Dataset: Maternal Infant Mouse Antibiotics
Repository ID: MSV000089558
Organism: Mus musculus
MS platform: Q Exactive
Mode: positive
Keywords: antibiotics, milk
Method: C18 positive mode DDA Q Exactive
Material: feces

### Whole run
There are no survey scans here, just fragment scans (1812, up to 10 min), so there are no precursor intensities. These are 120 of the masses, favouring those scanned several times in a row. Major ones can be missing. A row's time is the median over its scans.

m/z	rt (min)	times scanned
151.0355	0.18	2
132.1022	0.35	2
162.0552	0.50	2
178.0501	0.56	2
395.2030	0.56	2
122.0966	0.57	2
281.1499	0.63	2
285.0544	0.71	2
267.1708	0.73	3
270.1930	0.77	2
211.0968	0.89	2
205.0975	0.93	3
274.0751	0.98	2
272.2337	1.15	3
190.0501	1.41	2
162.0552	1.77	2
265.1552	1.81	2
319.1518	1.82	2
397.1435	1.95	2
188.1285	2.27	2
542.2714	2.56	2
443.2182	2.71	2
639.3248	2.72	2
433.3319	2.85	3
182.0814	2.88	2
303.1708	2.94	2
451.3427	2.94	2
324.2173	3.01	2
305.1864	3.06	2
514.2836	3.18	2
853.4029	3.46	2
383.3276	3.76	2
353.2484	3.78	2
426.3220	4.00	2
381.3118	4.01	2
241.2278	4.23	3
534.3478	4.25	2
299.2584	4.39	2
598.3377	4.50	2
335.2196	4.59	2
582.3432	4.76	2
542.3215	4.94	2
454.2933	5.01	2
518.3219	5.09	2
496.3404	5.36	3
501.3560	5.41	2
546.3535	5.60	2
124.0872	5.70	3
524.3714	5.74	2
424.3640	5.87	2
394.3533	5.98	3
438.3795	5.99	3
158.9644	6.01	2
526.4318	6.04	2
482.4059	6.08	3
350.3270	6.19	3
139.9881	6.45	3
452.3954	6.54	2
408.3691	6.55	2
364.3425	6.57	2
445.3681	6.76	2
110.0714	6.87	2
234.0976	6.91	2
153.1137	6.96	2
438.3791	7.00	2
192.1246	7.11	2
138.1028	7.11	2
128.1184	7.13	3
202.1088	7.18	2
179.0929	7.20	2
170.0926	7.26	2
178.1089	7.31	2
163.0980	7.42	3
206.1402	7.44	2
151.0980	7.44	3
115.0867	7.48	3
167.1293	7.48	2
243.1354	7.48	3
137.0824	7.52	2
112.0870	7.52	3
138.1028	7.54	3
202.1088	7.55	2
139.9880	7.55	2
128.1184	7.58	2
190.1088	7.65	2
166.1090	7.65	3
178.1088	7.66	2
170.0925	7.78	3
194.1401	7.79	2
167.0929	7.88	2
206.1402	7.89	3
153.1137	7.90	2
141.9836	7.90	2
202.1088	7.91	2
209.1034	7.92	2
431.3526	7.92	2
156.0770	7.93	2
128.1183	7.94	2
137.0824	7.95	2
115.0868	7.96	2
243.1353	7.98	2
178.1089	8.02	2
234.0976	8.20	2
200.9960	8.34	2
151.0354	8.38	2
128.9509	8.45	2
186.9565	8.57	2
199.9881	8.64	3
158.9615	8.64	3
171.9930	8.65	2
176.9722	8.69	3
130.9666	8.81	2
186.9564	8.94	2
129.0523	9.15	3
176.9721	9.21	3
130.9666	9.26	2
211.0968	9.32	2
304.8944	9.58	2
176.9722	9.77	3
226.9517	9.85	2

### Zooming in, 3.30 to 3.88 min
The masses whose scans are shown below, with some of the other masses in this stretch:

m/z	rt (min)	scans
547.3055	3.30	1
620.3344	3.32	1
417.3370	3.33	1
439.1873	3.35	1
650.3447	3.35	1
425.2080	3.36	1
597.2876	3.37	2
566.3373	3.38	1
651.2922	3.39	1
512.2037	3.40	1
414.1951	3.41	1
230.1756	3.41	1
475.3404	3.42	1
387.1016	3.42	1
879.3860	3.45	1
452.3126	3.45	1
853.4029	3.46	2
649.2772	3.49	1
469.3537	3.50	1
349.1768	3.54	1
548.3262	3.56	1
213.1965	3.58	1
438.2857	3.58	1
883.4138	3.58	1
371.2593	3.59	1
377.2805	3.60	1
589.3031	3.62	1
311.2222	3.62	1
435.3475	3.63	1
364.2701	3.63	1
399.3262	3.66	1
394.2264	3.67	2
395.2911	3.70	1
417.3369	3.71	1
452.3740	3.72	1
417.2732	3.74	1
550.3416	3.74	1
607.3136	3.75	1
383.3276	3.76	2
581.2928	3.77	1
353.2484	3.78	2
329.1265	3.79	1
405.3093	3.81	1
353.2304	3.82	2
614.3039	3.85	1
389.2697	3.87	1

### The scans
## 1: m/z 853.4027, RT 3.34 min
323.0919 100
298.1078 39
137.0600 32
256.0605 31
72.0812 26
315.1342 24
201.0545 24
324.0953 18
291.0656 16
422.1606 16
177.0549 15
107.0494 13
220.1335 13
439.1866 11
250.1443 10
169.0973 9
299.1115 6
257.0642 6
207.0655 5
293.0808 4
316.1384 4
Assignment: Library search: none. Formula: undetermined. Small ions: 169.0973 C8H13N2O2+, 137.0600 C8H9O2+, 107.0494 C7H7O+, 72.0812 C4H10N+.

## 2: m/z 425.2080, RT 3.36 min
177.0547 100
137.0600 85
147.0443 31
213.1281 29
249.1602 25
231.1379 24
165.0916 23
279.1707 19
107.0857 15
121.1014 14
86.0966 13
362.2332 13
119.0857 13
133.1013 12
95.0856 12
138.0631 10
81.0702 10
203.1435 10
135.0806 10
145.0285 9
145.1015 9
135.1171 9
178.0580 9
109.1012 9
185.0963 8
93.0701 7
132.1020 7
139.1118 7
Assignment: C24H29N2O5+; most likely C24H28N2O5 as [M+H]+. No structure assigned. Likely class: Cinnamic acids and derivatives. A better scan would help confirm this.
Assigned peaks:
- 81.0702 C6H9+
- 86.0966 C5H12N+
- 93.0701 C7H9+
- 95.0856 C7H11+
- 107.0857 C8H11+
- 109.1012 C8H13+
- 119.0857 C9H11+
- 121.1014 C9H13+
- 132.1020 C6H14NO2+
- 133.1013 C10H13+
- 135.0806 C9H11O+
- 135.1171 C10H15+
- 137.0600 C8H9O2+
- 139.1118 C9H15O+
- 145.0285 C9H5O2+
- 145.1015 C11H13+
- 147.0443 C9H7O2+
- 165.0916 C10H13O2+
- 177.0547 C10H9O3+
- 185.0963 C13H13O+
- 203.1435 C14H19O+
- 213.1281 C15H17O+
- 231.1379 C15H19O2+
- 249.1602 C14H21N2O2+
- 279.1707 C15H23N2O3+
Ranked candidates for C24H28N2O5 [M+H]+:
- 0.18 COc1cc(C=CC(=O)NCCCCCNC(=O)C=Cc2ccc(O)cc2)ccc1O (in silico)
- 0.82 other

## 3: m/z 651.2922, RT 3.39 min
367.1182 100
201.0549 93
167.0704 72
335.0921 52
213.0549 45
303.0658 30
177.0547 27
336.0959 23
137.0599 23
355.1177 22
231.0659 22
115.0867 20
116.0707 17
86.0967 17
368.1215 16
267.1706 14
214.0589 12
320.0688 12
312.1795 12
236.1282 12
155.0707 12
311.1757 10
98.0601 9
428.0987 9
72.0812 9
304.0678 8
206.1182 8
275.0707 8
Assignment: Tentative composition C35H43N2O10+.
Assigned peaks:
- 72.0812 C4H10N+
- 86.0967 C5H12N+
- 98.0601 C5H8NO+
- 115.0867 C5H11N2O+
- 116.0707 C5H10NO2+
- 137.0599 C8H9O2+
- 155.0707 C8H11O3+
- 167.0704 C9H11O3+
- 177.0547 C10H9O3+
- 201.0549 C12H9O3+
- 206.1182 C12H16NO2+
- 213.0549 C13H9O3+
- 231.0659 C13H11O4+
- 236.1282 C13H18NO3+
- 267.1706 C14H23N2O3+
- 275.0707 C18H11O3+
- 303.0658 C19H11O4+
- 311.1757 C19H23N2O2+
- 320.0688 C19H12O5+•
- 335.0921 C20H15O5+
- 355.1177 C20H19O6+
- 367.1182 C21H19O6+
- 428.0987 C21H18NO9+

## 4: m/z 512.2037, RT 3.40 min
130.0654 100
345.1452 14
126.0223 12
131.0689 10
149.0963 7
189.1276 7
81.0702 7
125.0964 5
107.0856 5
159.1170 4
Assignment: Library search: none. Formula candidates: C26H30N3O8+ 0.41. Small ions: 149.0963 C10H13O+, 130.0654 C9H8N+, 81.0702 C6H9+.

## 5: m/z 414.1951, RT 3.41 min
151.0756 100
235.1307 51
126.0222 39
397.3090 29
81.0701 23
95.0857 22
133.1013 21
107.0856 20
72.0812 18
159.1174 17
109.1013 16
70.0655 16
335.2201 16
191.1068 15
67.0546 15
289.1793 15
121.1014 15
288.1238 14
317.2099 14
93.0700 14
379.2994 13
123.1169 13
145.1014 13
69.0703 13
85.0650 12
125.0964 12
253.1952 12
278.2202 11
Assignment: C20H32NO6S+; most likely C20H31NO6S as [M+H]+. No structure assigned. Likely class: Benzopyrans. A better scan would help confirm this.
Assigned peaks:
- 67.0546 C5H7+
- 69.0703 C5H9+
- 70.0655 C4H8N+
- 72.0812 C4H10N+
- 81.0701 C6H9+
- 85.0650 C5H9O+
- 93.0700 C7H9+
- 95.0857 C7H11+
- 107.0856 C8H11+
- 109.1013 C8H13+
- 121.1014 C9H13+
- 123.1169 C9H15+
- 125.0964 C8H13O+
- 126.0222 C2H8NO3S+
- 133.1013 C10H13+
- 145.1014 C11H13+
- 151.0756 C9H11O2+
- 159.1174 C12H15+
- 191.1068 C12H15O2+
- 253.1952 C19H25+
Ranked candidates for C20H31NO6S [M+H]+:
- 0.18 Cc1c(O)cc2c(c1C)OC(C)(CCCC(C)C(=O)NCCS(=O)(=O)O)CC2 (in silico)
- 0.82 other

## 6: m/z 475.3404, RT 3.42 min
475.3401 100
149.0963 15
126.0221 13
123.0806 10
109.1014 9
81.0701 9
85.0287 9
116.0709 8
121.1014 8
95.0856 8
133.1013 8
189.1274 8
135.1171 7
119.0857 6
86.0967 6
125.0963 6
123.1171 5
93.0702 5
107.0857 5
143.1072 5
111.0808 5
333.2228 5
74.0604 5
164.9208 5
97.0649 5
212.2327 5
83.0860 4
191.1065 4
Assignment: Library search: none. Formula: undetermined. Small ions: 149.0963 C10H13O+, 143.1072 C8H15O2+, 135.1171 C10H15+, 133.1013 C10H13+, 125.0963 C8H13O+, 123.1171 C9H15+, 123.0806 C8H11O+, 121.1014 C9H13+, 119.0857 C9H11+, 116.0709 C5H10NO2+, 111.0808 C7H11O+, 109.1014 C8H13+, 107.0857 C8H11+, 97.0649 C6H9O+, 95.0856 C7H11+, 93.0702 C7H9+, 86.0967 C5H12N+, 85.0287 C4H5O2+, 83.0860 C6H11+, 81.0701 C6H9+, 74.0604 C3H8NO+.

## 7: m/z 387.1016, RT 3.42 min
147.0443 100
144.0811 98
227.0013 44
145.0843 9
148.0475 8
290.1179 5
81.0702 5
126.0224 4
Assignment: C19H19N2O5S+; most likely C19H18N2O5S as [M+H]+. No structure assigned.
Assigned peaks:
- 81.0702 C6H9+
- 126.0224 C2H8NO3S+
- 144.0811 C10H10N+
- 147.0443 C9H7O2+
- 227.0013 C9H7O5S+
- 290.1179 C19H16NO2+
Ranked candidates for C19H18N2O5S [M+H]+:
- 0.22 O=C(C=Cc1ccc(OS(=O)(=O)O)cc1)NCCc1c[nH]c2ccccc12 (in silico)
- 0.78 other

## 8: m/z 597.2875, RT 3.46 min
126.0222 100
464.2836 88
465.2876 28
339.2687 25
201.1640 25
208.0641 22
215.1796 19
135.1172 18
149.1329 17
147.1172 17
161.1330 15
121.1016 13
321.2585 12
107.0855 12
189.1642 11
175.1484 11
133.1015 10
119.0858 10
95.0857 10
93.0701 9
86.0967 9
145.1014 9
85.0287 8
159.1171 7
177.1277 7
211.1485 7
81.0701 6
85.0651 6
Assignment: [M+NH4]+ of C26H45NO9S2; probably Taurochenodeoxycholic acid 3-sulfate, CC(CCC(=O)NCCS(=O)(=O)O)C1CCC2C3C(O)CC4CC(OS(=O)(=O)O)CCC4(C)C3CCC12C or a near isomer. Likely class: Steroids and steroid derivatives.
Assigned peaks:
- 81.0701 C6H9+
- 85.0287 C4H5O2+
- 85.0651 C5H9O+
- 86.0967 C5H12N+
- 93.0701 C7H9+
- 95.0857 C7H11+
- 107.0855 C8H11+
- 119.0858 C9H11+
- 121.1016 C9H13+
- 126.0222 C2H8NO3S+
- 133.1015 C10H13+
- 135.1172 C10H15+
- 145.1014 C11H13+
- 147.1172 C11H15+
- 149.1329 C11H17+
- 159.1171 C12H15+
- 161.1330 C12H17+
- 175.1484 C13H19+
- 177.1277 C12H17O+
- 189.1642 C14H21+
- 201.1640 C15H21+
- 208.0641 C7H14NO4S+
- 211.1485 C16H19+
- 215.1796 C16H23+
- 339.2687 C24H35O+
Ranked candidates for C26H45NO9S2 [M+NH4]+:
- 0.38 Taurochenodeoxycholic acid 3-sulfate, CC(CCC(=O)NCCS(=O)(=O)O)C1CCC2C3C(O)CC4CC(OS(=O)(=O)O)CCC4(C)C3CCC12C
- 0.12 Taurochenodeoxycholic acid 7-sulfate, CC(CCC(=O)NCCS(=O)(=O)O)C1CCC2C3C(OS(=O)(=O)O)CC4CC(O)CCC4(C)C3CCC12C
- 0.09 taurodeoxycholic acid 3-sulfate, CC(CCC(=O)NCCS(=O)(=O)O)C1CCC2C3CCC4CC(OS(=O)(=O)O)CCC4(C)C3CC(O)C12C
- 0.41 other

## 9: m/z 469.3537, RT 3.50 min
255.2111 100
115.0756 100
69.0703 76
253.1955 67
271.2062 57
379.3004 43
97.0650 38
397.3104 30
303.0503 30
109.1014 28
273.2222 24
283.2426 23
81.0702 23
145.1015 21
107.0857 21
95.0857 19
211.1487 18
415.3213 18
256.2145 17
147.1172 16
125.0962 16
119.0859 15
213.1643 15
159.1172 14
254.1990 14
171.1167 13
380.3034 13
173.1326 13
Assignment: C27H49O6+; most likely C27H48O6 as [M+H]+. No structure assigned. Likely class: Steroids and steroid derivatives.
Assigned peaks:
- 69.0703 C5H9+
- 81.0702 C6H9+
- 95.0857 C7H11+
- 97.0650 C6H9O+
- 107.0857 C8H11+
- 109.1014 C8H13+
- 115.0756 C6H11O2+
- 119.0859 C9H11+
- 125.0962 C8H13O+
- 145.1015 C11H13+
- 147.1172 C11H15+
- 159.1172 C12H15+
- 171.1167 C13H15+
- 173.1326 C13H17+
- 211.1487 C16H19+
- 213.1643 C16H21+
- 253.1955 C19H25+
- 255.2111 C19H27+
- 379.3004 C27H39O+
- 397.3104 C27H41O2+
- 415.3213 C27H43O3+

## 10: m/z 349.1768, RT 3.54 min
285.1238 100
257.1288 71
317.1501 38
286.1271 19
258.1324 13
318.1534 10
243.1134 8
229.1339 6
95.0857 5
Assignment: C18H25N2O5+; most likely C18H24N2O5 as [M+H]+. No structure assigned.
Assigned peaks:
- 95.0857 C7H11+
- 229.1339 C14H17N2O+
- 243.1134 C14H15N2O2+
- 257.1288 C15H17N2O2+
- 285.1238 C16H17N2O3+
- 317.1501 C17H21N2O4+

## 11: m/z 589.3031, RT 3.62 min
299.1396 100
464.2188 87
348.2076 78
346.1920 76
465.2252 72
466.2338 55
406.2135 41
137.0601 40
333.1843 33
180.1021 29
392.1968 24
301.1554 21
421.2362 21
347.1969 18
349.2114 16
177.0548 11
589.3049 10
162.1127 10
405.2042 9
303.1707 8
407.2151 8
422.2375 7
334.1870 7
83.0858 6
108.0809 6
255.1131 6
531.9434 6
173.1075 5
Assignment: C33H41N4O6+; most likely C33H40N4O6 as [M+H]+. No structure assigned. Likely class: Tetrapyrroles and derivatives.
Assigned peaks:
- 83.0858 C6H11+
- 108.0809 C7H10N+
- 137.0601 C8H9O2+
- 162.1127 C7H16NO3+
- 173.1075 C11H13N2+
- 177.0548 C10H9O3+
- 180.1021 C10H14NO2+
- 255.1131 C15H15N2O2+
- 299.1396 C17H19N2O3+
- 301.1554 C17H21N2O3+
- 303.1707 C17H23N2O3+
- 333.1843 C21H23N3O+•
- 346.1920 C22H24N3O+
- 348.2076 C22H26N3O+
- 392.1968 C23H26N3O3+
- 406.2135 C24H28N3O3+
- 421.2362 C25H31N3O3+•
- 464.2188 C26H30N3O5+
- 465.2252 C26H31N3O5+•
- 466.2338 C26H32N3O5+
- 589.3049 C33H41N4O6+ precursor

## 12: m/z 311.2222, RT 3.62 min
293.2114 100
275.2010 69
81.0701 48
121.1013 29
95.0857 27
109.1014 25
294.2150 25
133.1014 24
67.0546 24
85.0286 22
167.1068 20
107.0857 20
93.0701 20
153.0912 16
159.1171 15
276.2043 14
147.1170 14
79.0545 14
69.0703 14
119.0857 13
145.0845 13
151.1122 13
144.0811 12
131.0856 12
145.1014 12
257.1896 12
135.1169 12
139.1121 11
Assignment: Ion formula C18H31O4+; adduct and structure open.
Assigned peaks:
- 67.0546 C5H7+
- 69.0703 C5H9+
- 79.0545 C6H7+
- 81.0701 C6H9+
- 85.0286 C4H5O2+
- 93.0701 C7H9+
- 95.0857 C7H11+
- 107.0857 C8H11+
- 109.1014 C8H13+
- 119.0857 C9H11+
- 121.1013 C9H13+
- 131.0856 C10H11+
- 133.1014 C10H13+
- 135.1169 C10H15+
- 139.1121 C9H15O+
- 145.1014 C11H13+
- 147.1170 C11H15+
- 151.1122 C10H15O+
- 153.0912 C9H13O2+
- 159.1171 C12H15+
- 167.1068 C10H15O2+
- 257.1896 C18H25O+
- 275.2010 C18H27O2+
- 293.2114 C18H29O3+

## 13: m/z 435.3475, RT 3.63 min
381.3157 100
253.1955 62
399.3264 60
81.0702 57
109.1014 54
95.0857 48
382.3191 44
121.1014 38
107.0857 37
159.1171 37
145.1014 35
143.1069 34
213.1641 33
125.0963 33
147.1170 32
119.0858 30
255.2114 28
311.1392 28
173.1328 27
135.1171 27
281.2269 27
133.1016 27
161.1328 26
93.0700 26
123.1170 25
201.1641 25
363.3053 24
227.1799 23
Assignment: Ion formula C27H47O4+; adduct and structure open. Likely class: Steroids and steroid derivatives.
Assigned peaks:
- 81.0702 C6H9+
- 93.0700 C7H9+
- 95.0857 C7H11+
- 107.0857 C8H11+
- 109.1014 C8H13+
- 119.0858 C9H11+
- 121.1014 C9H13+
- 123.1170 C9H15+
- 125.0963 C8H13O+
- 133.1016 C10H13+
- 135.1171 C10H15+
- 143.1069 C8H15O2+
- 145.1014 C11H13+
- 147.1170 C11H15+
- 159.1171 C12H15+
- 161.1328 C12H17+
- 173.1328 C13H17+
- 201.1641 C15H21+
- 213.1641 C16H21+
- 227.1799 C17H23+
- 363.3053 C27H39+
- 381.3157 C27H41O+
- 399.3264 C27H43O2+

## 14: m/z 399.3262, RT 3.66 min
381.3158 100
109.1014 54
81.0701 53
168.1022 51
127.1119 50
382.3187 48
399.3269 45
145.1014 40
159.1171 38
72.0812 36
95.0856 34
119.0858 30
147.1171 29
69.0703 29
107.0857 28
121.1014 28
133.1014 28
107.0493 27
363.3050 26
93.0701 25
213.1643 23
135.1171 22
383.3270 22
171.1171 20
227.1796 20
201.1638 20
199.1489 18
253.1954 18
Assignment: Ion formula C27H43O2+; adduct and structure open. Likely class: Steroids and steroid derivatives.
Assigned peaks:
- 69.0703 C5H9+
- 81.0701 C6H9+
- 93.0701 C7H9+
- 95.0856 C7H11+
- 107.0493 C7H7O+
- 107.0857 C8H11+
- 109.1014 C8H13+
- 119.0858 C9H11+
- 121.1014 C9H13+
- 127.1119 C8H15O+
- 133.1014 C10H13+
- 135.1171 C10H15+
- 145.1014 C11H13+
- 147.1171 C11H15+
- 159.1171 C12H15+
- 171.1171 C13H15+
- 199.1489 C15H19+
- 201.1638 C15H21+
- 213.1643 C16H21+
- 227.1796 C17H23+
- 253.1954 C19H25+
- 363.3050 C27H39+
- 381.3158 C27H41O+
- 399.3269 C27H43O2+ precursor

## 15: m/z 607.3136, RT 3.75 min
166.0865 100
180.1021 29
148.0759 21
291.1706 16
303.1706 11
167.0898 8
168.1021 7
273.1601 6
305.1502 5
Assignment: Ion formula C33H43N4O7+; adduct and structure open. Likely class: Tetrapyrroles and derivatives.
Assigned peaks:
- 148.0759 C9H10NO+
- 166.0865 C9H12NO2+
- 168.1021 C9H14NO2+
- 180.1021 C10H14NO2+
- 273.1601 C16H21N2O2+
- 291.1706 C16H23N2O3+
- 303.1706 C17H23N2O3+
- 305.1502 C16H21N2O4+

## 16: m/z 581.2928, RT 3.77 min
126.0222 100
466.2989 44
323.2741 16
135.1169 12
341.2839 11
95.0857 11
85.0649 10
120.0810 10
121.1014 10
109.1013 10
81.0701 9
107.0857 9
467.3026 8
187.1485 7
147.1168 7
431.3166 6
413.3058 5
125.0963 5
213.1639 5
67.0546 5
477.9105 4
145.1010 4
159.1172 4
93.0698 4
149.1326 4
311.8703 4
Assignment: Likely taurolithocholate sulfate, CC(CCC(=O)NCCS(=O)(=O)O)C1CCC2C3CCC4CC(OS(=O)(=O)O)CCC4(C)C3CCC12C (C26H45NO8S2, [M+NH4]+). Likely class: Steroids and steroid derivatives.
Assigned peaks:
- 67.0546 C5H7+
- 81.0701 C6H9+
- 85.0649 C5H9O+
- 93.0698 C7H9+
- 95.0857 C7H11+
- 107.0857 C8H11+
- 109.1013 C8H13+
- 120.0810 C8H10N+
- 121.1014 C9H13+
- 125.0963 C8H13O+
- 126.0222 C2H8NO3S+
- 135.1169 C10H15+
- 145.1010 C11H13+
- 147.1168 C11H15+
- 149.1326 C11H17+
- 159.1172 C12H15+
- 187.1485 C14H19+
- 213.1639 C16H21+
- 323.2741 C24H35+
- 341.2839 C24H37O+
Ranked candidates for C26H45NO8S2 [M+NH4]+:
- 0.73 taurolithocholate sulfate, CC(CCC(=O)NCCS(=O)(=O)O)C1CCC2C3CCC4CC(OS(=O)(=O)O)CCC4(C)C3CCC12C
- 0.27 other

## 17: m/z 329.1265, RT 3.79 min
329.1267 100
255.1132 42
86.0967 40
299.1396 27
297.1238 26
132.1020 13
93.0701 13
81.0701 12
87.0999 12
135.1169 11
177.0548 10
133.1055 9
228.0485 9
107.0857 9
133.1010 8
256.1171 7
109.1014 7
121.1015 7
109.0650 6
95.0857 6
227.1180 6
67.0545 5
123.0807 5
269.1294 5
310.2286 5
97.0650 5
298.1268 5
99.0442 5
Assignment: C19H18N2NaO2+; most likely C19H18N2O2 as [M+Na]+. No structure assigned. Another ion of the same compound would help confirm this.
Assigned peaks:
- 67.0545 C5H7+
- 81.0701 C6H9+
- 86.0967 C5H12N+
- 93.0701 C7H9+
- 95.0857 C7H11+
- 97.0650 C6H9O+
- 99.0442 C5H7O2+
- 107.0857 C8H11+
- 109.0650 C7H9O+
- 109.1014 C8H13+
- 121.1015 C9H13+
- 123.0807 C8H11O+
- 133.1010 C10H13+
- 177.0548 C11H8NNa+•
- 227.1180 C14H15N2O+
- 255.1132 C15H15N2O2+
- 269.1294 C16H17N2O2+
- 329.1267 C19H18N2NaO2+ precursor

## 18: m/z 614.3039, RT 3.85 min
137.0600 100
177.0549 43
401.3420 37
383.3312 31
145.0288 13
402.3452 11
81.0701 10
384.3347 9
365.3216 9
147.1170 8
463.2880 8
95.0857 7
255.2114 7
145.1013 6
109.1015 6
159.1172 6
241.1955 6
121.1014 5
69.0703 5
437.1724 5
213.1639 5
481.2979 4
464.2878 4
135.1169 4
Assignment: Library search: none. Formula: undetermined. Small ions: 159.1172 C12H15+, 147.1170 C11H15+, 145.1013 C11H13+, 137.0600 C8H9O2+, 121.1014 C9H13+, 109.1015 C8H13+, 95.0857 C7H11+, 81.0701 C6H9+, 69.0703 C5H9+.

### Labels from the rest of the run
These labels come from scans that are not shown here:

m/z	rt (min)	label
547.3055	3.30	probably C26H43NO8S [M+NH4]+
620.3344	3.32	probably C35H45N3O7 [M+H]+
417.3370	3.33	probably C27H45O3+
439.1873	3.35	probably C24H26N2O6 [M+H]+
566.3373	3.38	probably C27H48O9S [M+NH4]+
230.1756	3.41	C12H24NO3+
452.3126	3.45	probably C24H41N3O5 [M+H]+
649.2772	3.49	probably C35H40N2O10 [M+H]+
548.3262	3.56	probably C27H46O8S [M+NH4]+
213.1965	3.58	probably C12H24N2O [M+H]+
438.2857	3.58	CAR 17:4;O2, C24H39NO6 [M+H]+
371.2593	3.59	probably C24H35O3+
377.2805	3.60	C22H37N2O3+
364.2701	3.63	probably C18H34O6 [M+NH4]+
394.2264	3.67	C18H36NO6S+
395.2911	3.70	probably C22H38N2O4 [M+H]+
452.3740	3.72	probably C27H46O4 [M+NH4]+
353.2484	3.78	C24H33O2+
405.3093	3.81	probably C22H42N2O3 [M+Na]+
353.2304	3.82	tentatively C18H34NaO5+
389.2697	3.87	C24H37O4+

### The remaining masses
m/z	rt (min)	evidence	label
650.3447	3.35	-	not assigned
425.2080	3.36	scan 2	probably C24H28N2O5 [M+H]+
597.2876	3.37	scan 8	likely Taurochenodeoxycholic acid 3-sulfate or an isomer, C26H45NO9S2 [M+NH4]+
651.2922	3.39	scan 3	tentatively C35H43N2O10+
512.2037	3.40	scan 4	not assigned
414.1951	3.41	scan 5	probably C20H31NO6S [M+H]+
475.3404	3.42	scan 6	not assigned
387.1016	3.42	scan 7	probably C19H18N2O5S [M+H]+
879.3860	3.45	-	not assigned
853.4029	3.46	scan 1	not assigned
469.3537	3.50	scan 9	probably C27H48O6 [M+H]+
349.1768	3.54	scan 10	probably C18H24N2O5 [M+H]+
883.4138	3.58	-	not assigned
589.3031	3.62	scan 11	probably C33H40N4O6 [M+H]+
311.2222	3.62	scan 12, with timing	probably [M+H-2H2O]+ of the molecule that gives 364.2701 (C18H34O6)
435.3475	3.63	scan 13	C27H47O4+
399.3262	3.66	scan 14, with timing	probably [M+H-2H2O]+ of the molecule that gives 452.3740 (C27H46O4)
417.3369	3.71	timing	probably [M+H-H2O]+ of the molecule that gives 452.3740 (C27H46O4)
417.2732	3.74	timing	probably [M+Na]+ of the molecule that gives 395.2911 (C22H38N2O4)
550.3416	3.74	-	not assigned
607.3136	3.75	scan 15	C33H43N4O7+
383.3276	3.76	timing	probably [M+H]+ of the molecule that gives 405.3093 (C22H42N2O3)
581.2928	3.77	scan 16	likely taurolithocholate sulfate, C26H45NO8S2 [M+NH4]+
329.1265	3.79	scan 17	probably C19H18N2O2 [M+Na]+
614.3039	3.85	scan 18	not assigned

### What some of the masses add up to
- At 3.63 min, 2 masses probably come from one molecule, C18H34O6: 364.2701 [M+NH4]+ and 311.2222 [M+H-2H2O]+.
- At 3.70 min, 2 masses probably come from one molecule, C22H38N2O4: 395.2911 [M+H]+ and 417.2732 [M+Na]+.
- At 3.72 min, 3 masses probably come from one molecule, C27H46O4: 452.3740 [M+NH4]+, 417.3369 [M+H-H2O]+ and 399.3262 [M+H-2H2O]+.
- At 3.81 min, 2 masses probably come from one molecule, C22H42N2O3: 405.3093 [M+Na]+ and 383.3276 [M+H]+.